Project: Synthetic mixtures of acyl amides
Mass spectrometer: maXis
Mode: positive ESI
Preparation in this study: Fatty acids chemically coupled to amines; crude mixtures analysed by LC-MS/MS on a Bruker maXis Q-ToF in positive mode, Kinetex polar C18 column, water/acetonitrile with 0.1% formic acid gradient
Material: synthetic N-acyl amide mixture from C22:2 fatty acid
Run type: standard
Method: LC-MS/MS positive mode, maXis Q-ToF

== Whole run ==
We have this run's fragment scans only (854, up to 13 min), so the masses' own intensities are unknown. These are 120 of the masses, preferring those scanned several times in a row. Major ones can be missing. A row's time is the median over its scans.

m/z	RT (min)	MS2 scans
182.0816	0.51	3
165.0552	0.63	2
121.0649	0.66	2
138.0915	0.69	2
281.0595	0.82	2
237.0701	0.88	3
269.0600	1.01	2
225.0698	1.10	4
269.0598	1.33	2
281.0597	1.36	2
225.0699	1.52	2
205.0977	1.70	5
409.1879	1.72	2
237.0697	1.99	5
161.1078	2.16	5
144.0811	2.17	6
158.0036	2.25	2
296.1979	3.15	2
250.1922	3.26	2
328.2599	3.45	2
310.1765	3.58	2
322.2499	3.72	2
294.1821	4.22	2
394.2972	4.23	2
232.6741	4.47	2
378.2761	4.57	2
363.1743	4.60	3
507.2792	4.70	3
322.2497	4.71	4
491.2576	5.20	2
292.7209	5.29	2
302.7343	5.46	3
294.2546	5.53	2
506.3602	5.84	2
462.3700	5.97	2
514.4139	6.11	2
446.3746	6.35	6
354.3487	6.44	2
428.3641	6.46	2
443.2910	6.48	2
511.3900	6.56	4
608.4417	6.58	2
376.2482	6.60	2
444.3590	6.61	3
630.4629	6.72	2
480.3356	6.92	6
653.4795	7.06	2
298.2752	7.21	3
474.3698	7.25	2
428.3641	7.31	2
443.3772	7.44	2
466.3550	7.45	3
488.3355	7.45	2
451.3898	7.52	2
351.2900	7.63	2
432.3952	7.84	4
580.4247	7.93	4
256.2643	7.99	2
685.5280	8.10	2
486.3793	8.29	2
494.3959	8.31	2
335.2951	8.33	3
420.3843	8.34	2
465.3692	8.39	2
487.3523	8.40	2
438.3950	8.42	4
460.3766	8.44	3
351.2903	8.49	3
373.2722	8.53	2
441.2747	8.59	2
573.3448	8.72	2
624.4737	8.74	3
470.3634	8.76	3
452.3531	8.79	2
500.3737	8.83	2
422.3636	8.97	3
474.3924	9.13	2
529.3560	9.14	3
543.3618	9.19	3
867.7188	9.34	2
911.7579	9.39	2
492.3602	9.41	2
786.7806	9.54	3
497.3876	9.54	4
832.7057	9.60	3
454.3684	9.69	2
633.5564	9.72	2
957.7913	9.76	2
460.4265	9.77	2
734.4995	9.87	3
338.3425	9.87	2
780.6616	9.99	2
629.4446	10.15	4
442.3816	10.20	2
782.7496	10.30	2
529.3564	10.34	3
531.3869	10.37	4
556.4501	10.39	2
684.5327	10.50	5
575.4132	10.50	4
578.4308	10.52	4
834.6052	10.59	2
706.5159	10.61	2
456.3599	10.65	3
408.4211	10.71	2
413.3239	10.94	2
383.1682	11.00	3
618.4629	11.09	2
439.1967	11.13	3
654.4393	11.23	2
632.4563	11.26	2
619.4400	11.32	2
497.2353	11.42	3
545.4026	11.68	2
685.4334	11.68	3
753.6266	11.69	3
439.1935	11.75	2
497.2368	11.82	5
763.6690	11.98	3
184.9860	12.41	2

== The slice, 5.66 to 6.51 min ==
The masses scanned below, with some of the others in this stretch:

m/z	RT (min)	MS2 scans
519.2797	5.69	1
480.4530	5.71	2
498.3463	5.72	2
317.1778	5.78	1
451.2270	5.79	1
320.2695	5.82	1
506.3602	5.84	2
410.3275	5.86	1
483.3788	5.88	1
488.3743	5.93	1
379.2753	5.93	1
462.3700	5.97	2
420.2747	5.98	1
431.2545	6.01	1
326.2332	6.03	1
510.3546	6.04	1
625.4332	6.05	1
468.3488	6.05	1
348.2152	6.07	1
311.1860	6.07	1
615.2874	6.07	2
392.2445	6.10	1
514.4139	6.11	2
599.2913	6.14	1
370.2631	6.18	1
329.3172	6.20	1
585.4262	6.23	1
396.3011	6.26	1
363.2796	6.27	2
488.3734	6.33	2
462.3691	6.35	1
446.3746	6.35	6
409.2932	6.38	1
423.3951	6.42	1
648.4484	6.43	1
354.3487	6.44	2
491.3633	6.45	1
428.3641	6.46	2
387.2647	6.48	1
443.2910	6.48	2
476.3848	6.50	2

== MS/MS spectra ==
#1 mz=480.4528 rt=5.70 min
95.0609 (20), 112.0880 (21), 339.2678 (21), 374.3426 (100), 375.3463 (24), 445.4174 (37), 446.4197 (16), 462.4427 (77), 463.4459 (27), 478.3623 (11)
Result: Losses from the precursor: H2O to 462.4427. Low-mass fragments fit 95.0609 C5H7N2+. Formula candidates: C29H58N3O2+, score 0.24. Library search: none.

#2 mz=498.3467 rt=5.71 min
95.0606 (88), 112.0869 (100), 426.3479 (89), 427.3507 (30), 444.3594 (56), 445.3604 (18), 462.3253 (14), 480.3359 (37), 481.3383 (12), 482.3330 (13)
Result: Losses from the precursor: H2O to 480.3359, 2 H2O to 462.3253. Low-mass fragments fit 112.0869 C5H10N3+, 95.0606 C5H7N2+. Formula: undetermined. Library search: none.

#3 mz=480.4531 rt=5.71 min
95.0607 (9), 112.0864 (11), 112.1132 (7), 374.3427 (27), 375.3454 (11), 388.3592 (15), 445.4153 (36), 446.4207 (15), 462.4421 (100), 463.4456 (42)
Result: Losses from the precursor: H2O to 462.4421, H2O + NH3 to 445.4153. Low-mass fragments fit 112.0864 C5H10N3+, 95.0607 C5H7N2+. Formula: undetermined. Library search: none.

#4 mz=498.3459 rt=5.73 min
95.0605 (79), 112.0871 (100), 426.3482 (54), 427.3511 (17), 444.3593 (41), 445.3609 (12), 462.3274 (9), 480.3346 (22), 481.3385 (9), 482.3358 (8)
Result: Losses from the precursor: H2O to 480.3346. Low-mass fragments fit 112.0871 C5H10N3+, 95.0605 C5H7N2+. Formula: undetermined. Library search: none.

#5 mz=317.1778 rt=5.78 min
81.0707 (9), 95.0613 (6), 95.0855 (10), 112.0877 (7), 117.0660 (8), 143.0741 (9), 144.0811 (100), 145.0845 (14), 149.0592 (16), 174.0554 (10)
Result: Low-mass fragments fit 117.0660 C4H9N2O2+, 95.0855 C7H11+, 95.0613 C5H7N2+, 81.0707 C6H9+. Formula: undetermined. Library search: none.

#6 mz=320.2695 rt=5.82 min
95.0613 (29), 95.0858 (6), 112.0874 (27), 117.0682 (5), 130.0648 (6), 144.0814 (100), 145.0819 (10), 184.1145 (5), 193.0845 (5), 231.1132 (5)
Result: Ion formula probably C19H34N3O+. This scan alone may not settle the call.
Fragment ions: 130.0648: C9H8N+ | 112.0874: C5H10N3+ | 95.0858: C7H11+ | 95.0613: C5H7N2+

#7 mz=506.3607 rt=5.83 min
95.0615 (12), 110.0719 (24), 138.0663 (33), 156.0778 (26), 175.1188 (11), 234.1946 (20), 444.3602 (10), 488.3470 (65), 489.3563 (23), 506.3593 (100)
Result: Low-mass fragments fit 138.0663 C6H8N3O+. Formula candidates: C28H48N3O5+, score 0.15. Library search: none.

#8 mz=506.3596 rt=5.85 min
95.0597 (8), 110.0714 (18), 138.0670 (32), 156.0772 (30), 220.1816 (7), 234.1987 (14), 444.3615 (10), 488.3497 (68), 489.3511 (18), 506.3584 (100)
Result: Losses from the precursor: H2O to 488.3497. Formula candidates: C28H48N3O5+, score 0.73. Top candidate: [M+H]+ of C28H47N3O5. Assuming C28H48N3O5+: fragments: 488.3497 C28H46N3O4+, 220.1816 C13H22N3+, 156.0772 C6H10N3O2+, 138.0670 C6H8N3O+, 110.0714 C5H8N3+, 95.0597 C5H7N2+. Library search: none.

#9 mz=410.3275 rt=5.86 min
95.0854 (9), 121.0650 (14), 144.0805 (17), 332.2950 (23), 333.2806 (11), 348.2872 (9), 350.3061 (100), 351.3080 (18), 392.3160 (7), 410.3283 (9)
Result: Composition C24H44NO4+; not identified further.
Fragment ions: 410.3283: C24H44NO4+ precursor | 392.3160: C24H42NO3+ | 350.3061: C22H40NO2+ | 333.2806: C22H37O2+ | 332.2950: C22H38NO+ | 121.0650: C8H9O+ | 95.0854: C7H11+

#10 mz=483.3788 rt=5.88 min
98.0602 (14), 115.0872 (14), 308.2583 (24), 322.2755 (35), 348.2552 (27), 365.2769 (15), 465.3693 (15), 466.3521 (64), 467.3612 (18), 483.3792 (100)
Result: Losses from the precursor: NH3 to 466.3521, H2O to 465.3693. Formula candidates: C27H51N2O5+, score 0.88. Assuming C27H51N2O5+: assigned ions: 466.3521 C27H48NO5+, 465.3693 C27H49N2O4+, 322.2755 C20H36NO2+, 308.2583 C19H34NO2+, 115.0872 C5H11N2O+, 98.0602 C5H8NO+. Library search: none.

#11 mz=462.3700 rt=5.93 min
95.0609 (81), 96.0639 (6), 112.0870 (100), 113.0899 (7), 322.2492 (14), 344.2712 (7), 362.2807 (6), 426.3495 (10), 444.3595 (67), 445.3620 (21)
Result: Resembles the [M+H]+ spectrum of *NCCc1ncc[nH]1 with * = one 22:3 acyl chain (m/z 428.3635); the precursor differs by +H2O2. Likely C27H47N3O3, observed as [M+H]+. Likely change: two hydroxyls across a double bond. The formula is firmer than the structure.
Fragment ions: 444.3595: C27H46N3O2+ | 112.0870: C5H10N3+ | 95.0609: C5H7N2+

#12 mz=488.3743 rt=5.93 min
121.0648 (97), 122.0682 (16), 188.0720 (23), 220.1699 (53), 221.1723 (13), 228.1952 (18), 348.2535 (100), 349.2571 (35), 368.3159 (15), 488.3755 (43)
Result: Composition C30H50NO4+; not identified further.
Fragment ions: 488.3755: C30H50NO4+ precursor | 368.3159: C22H42NO3+ | 348.2535: C21H34NO3+ | 228.1952: C13H26NO2+ | 220.1699: C14H22NO+ | 121.0648: C8H9O+

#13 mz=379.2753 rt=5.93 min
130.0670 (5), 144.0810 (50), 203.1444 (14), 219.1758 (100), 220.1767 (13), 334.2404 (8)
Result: Ion C25H35N2O+, likely [M+H]+ of C25H34N2O; structure open.

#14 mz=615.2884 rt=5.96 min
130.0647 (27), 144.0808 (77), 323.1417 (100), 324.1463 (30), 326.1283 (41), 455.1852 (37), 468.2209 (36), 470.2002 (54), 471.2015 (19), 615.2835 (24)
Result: Low-mass fragments fit 130.0647 C9H8N+. Formula: undetermined. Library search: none.

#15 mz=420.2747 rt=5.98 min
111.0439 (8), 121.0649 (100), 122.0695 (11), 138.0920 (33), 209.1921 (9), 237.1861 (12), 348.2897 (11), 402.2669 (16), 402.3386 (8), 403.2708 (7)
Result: Ion C24H38NO5+, likely [M+H]+ of C24H37NO5; structure open.
Fragment ions: 348.2897: C22H38NO2+ | 237.1861: C15H25O2+ | 138.0920: C8H12NO+ | 121.0649: C8H9O+ | 111.0439: C6H7O2+

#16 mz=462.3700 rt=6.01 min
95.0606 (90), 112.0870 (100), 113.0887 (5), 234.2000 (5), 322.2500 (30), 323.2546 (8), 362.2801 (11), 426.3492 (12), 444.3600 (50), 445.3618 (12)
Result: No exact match. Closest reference: *NCCc1ncc[nH]1 with * = one 22:3 acyl chain ([M+H]+ 428.3635), shifted by +34.0055 (+H2O2). Likely C27H47N3O3, observed as [M+H]+. Reads as two hydroxyls across a double bond. The formula is firmer than the structure.
Fragment ions: 444.3600: C27H46N3O2+ | 112.0870: C5H10N3+ | 95.0606: C5H7N2+

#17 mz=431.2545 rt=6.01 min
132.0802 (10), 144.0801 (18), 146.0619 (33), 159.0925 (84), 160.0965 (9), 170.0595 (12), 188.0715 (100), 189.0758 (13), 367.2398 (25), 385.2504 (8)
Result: Composition C24H35N2O5+; not identified further.
Fragment ions: 385.2504: C23H33N2O3+ | 367.2398: C23H31N2O2+ | 188.0715: C11H10NO2+ | 170.0595: C11H8NO+ | 159.0925: C10H11N2+ | 132.0802: C9H10N+

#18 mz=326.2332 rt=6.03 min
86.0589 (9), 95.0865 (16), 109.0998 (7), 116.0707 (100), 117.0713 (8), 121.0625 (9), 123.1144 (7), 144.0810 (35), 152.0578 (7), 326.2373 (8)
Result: Composition C18H32NO4+; not identified further. Likely class: Carboxylic acids and derivatives.
Fragment ions: 116.0707: C5H10NO2+ | 95.0865: C7H11+

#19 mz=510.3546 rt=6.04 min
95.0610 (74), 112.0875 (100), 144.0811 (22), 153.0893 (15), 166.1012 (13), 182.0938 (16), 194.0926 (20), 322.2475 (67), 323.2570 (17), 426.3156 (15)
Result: Low-mass fragments fit 95.0610 C5H7N2+. Formula candidates: C27H48N3O6+, score 0.25. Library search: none.

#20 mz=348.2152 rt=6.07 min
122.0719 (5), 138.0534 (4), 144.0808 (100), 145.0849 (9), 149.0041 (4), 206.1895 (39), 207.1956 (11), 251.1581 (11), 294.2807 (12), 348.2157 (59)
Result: Composition C18H31NNaO4+; not identified further. Another ion of the same compound would help confirm this.
Fragment ions: 348.2157: C18H31NNaO4+ precursor | 138.0534: C5H9NNaO2+

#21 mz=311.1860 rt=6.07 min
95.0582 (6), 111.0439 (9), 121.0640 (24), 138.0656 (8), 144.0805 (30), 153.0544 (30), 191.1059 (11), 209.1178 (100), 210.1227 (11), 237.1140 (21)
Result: Formula: undetermined. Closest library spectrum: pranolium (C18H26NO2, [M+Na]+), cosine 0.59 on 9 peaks; too weak to name it.

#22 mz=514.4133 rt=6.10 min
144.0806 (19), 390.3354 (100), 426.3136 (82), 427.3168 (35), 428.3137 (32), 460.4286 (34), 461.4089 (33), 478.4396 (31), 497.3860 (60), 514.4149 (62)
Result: Losses from the precursor: NH3 to 497.3860. Formula candidates: C29H56NO6+, score 0.12. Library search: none.

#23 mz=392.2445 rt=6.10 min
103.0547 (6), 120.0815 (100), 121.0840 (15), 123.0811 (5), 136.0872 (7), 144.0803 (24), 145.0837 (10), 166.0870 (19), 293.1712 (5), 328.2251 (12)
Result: Ion C22H34NO5+, likely [M+H]+ of C22H33NO5; structure open.
Fragment ions: 166.0870: C9H12NO2+ | 123.0811: C8H11O+ | 120.0815: C8H10N+ | 103.0547: C8H7+
Structure candidates for C22H33NO5 [M+H]+, most likely first: O=C(O)CCCCCCCCCCCC(=O)NC(Cc1ccccc1)C(=O)O (in silico) (0.20) | something else (0.80)

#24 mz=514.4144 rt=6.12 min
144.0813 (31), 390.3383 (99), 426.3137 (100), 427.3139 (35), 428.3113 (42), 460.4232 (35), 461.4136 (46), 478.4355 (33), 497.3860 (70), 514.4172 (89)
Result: Formula: undetermined. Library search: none.

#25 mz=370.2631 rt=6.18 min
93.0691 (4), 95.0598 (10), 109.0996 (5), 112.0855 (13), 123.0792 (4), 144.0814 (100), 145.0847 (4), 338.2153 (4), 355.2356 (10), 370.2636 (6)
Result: Low-mass fragments fit 95.0598 C5H7N2+. Formula: undetermined. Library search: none.

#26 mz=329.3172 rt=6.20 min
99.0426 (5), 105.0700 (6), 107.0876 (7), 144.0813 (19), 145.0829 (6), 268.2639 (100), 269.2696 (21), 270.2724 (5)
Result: [M+H]+ of C19H40N2O2; a weak lead is N,N-dimethyl-3-(tetradecanoylamino)propan-1-amine oxide, CCCCCCCCCCCCCC(=O)NCCC[N+](C)(C)[O-] or something close to it. Likely class: Fatty Acyls.
Fragment ions: 268.2639: C17H34NO+ | 105.0700: C8H9+

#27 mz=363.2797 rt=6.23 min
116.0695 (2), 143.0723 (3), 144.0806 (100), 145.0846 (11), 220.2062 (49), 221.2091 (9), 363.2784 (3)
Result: Formula candidates: C25H35N2+, score 0.66. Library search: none.

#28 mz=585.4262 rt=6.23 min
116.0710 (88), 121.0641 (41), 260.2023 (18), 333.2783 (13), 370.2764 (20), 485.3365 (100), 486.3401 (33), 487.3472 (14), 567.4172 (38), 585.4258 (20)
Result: Losses from the precursor: H2O to 567.4172. Low-mass fragments fit 116.0710 C5H10NO2+. Formula: undetermined. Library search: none.

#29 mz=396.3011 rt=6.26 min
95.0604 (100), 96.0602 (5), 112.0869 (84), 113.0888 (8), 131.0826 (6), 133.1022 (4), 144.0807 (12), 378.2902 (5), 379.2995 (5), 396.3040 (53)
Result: Composition C25H38N3O+; not identified further.
Fragment ions: 396.3040: C25H38N3O+ precursor | 378.2902: C25H36N3+ | 133.1022: C10H13+ | 112.0869: C5H10N3+ | 95.0604: C5H7N2+

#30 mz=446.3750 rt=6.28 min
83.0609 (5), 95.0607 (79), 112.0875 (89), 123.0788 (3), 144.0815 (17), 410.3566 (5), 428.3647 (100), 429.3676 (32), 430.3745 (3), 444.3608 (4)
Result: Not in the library, but it fragments like *NCCc1ncc[nH]1 with * = one 22:3 acyl chain offset by +18.0106 = +H2O. Ion formula C27H48N3O2+. The formula is firmer than the structure.
Fragment ions: 428.3647: C27H46N3O+ | 112.0875: C5H10N3+ | 95.0607: C5H7N2+ | 83.0609: C4H7N2+

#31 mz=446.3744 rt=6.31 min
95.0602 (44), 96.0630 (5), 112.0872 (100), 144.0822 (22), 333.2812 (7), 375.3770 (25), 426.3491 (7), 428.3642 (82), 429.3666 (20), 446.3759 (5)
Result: Losses from the precursor: H2O to 428.3642. Formula candidates: C27H48N3O2+, score 0.88. Top candidate: [M+H]+ of C27H47N3O2. Assuming C27H48N3O2+: assigned ions: 428.3642 C27H46N3O+, 112.0872 C5H10N3+, 95.0602 C5H7N2+. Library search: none.

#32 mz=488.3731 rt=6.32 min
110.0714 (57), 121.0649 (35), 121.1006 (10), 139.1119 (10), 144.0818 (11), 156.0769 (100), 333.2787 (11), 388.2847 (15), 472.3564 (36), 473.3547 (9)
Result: Ion formula probably C30H50NO4+.

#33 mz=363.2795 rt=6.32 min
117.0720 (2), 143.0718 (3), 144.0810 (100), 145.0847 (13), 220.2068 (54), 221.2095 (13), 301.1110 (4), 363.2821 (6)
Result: Formula candidates: C25H35N2+, score 0.37. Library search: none.

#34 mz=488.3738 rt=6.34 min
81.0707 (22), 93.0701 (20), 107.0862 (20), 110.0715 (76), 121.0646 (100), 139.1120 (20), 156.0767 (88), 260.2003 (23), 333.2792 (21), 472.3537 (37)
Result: Ion formula probably C30H50NO4+.
Fragment ions: 472.3537: C30H48O4+• | 333.2792: C22H37O2+ | 260.2003: C17H26NO+ | 139.1120: C9H15O+ | 121.0646: C8H9O+ | 107.0862: C8H11+ | 93.0701: C7H9+ | 81.0707: C6H9+

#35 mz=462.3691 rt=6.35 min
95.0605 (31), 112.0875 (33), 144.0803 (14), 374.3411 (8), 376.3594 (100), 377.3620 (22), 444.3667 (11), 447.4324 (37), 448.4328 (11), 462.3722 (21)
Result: Ion formula probably C27H48N3O3+.
Fragment ions: 462.3722: C27H48N3O3+ precursor | 376.3594: C25H46NO+ | 374.3411: C25H44NO+ | 112.0875: C5H10N3+ | 95.0605: C5H7N2+

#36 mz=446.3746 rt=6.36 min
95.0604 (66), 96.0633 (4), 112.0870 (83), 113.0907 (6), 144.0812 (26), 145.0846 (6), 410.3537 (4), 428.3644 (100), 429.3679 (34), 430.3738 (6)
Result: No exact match. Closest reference: *NCCc1ncc[nH]1 with * = one 22:3 acyl chain ([M+H]+ 428.3635), shifted by +18.0106 (+H2O). That gives C27H48N3O2+. Treat the relationship as a lead only.
Fragment ions: 428.3644: C27H46N3O+ | 410.3537: C27H44N3+ | 112.0870: C5H10N3+ | 95.0604: C5H7N2+

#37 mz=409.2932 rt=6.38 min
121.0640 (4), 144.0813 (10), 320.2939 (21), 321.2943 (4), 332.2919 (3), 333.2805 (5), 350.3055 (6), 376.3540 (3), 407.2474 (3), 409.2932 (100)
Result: Formula: undetermined. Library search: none.

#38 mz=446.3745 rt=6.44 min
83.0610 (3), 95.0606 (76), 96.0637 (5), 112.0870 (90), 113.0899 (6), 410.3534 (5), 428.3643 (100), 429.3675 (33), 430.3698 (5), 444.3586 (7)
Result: Level 3: related to *NCCc1ncc[nH]1 with * = one 22:3 acyl chain, with +H2O (+18.0106 Da). That gives C27H48N3O2+. Most simply water added: a hydrated form, or a less dehydrated ion of the same compound, position undetermined. The formula is firmer than the structure.
Fragment ions: 428.3643: C27H46N3O+ | 410.3534: C27H44N3+ | 112.0870: C5H10N3+ | 95.0606: C5H7N2+ | 83.0610: C4H7N2+

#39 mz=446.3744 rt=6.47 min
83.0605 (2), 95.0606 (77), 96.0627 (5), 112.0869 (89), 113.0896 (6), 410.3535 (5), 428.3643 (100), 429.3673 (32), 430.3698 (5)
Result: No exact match. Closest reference: *NCCc1ncc[nH]1 with * = one 22:3 acyl chain ([M+H]+ 428.3635), shifted by +18.0106 (+H2O). That gives C27H48N3O2+. Suggests water added: a hydrated form, or a less dehydrated ion of the same compound. Treat the relationship as a lead only.
Fragment ions: 428.3643: C27H46N3O+ | 410.3535: C27H44N3+ | 112.0869: C5H10N3+ | 95.0606: C5H7N2+ | 83.0605: C4H7N2+

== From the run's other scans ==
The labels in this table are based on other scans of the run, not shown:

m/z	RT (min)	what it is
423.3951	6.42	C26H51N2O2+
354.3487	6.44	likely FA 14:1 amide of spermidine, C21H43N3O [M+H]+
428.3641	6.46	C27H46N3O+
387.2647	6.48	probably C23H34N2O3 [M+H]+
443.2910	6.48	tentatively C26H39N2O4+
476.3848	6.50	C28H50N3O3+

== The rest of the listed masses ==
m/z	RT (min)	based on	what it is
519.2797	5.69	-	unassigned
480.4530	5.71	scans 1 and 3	unassigned
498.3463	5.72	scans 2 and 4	unassigned
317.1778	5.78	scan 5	unassigned
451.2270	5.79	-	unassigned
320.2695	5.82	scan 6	tentatively C19H34N3O+
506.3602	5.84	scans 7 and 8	unassigned
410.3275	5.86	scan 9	C24H44NO4+
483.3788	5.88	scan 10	unassigned
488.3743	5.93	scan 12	C30H50NO4+
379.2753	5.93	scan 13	probably C25H34N2O [M+H]+
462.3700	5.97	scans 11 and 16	probably C27H47N3O3 [M+H]+
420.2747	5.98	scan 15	probably C24H37NO5 [M+H]+
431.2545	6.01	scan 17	C24H35N2O5+
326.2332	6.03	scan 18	C18H32NO4+
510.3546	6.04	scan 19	unassigned
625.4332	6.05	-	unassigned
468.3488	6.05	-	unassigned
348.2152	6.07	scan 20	probably C18H31NNaO4+
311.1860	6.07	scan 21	unassigned
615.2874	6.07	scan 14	unassigned
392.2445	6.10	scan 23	probably C22H33NO5 [M+H]+
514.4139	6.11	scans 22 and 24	unassigned
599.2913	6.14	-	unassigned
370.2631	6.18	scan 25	unassigned
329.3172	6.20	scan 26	tentatively N,N-dimethyl-3-(tetradecanoylamino)propan-1-amine oxide or an isomer, C19H40N2O2 [M+H]+, usually a lab contaminant
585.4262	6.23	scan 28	unassigned
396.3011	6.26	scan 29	C25H38N3O+
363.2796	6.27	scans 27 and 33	unassigned
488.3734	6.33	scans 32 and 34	tentatively C30H50NO4+
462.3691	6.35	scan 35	tentatively C27H48N3O3+
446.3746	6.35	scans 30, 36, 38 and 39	C27H48N3O2+
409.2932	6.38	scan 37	unassigned
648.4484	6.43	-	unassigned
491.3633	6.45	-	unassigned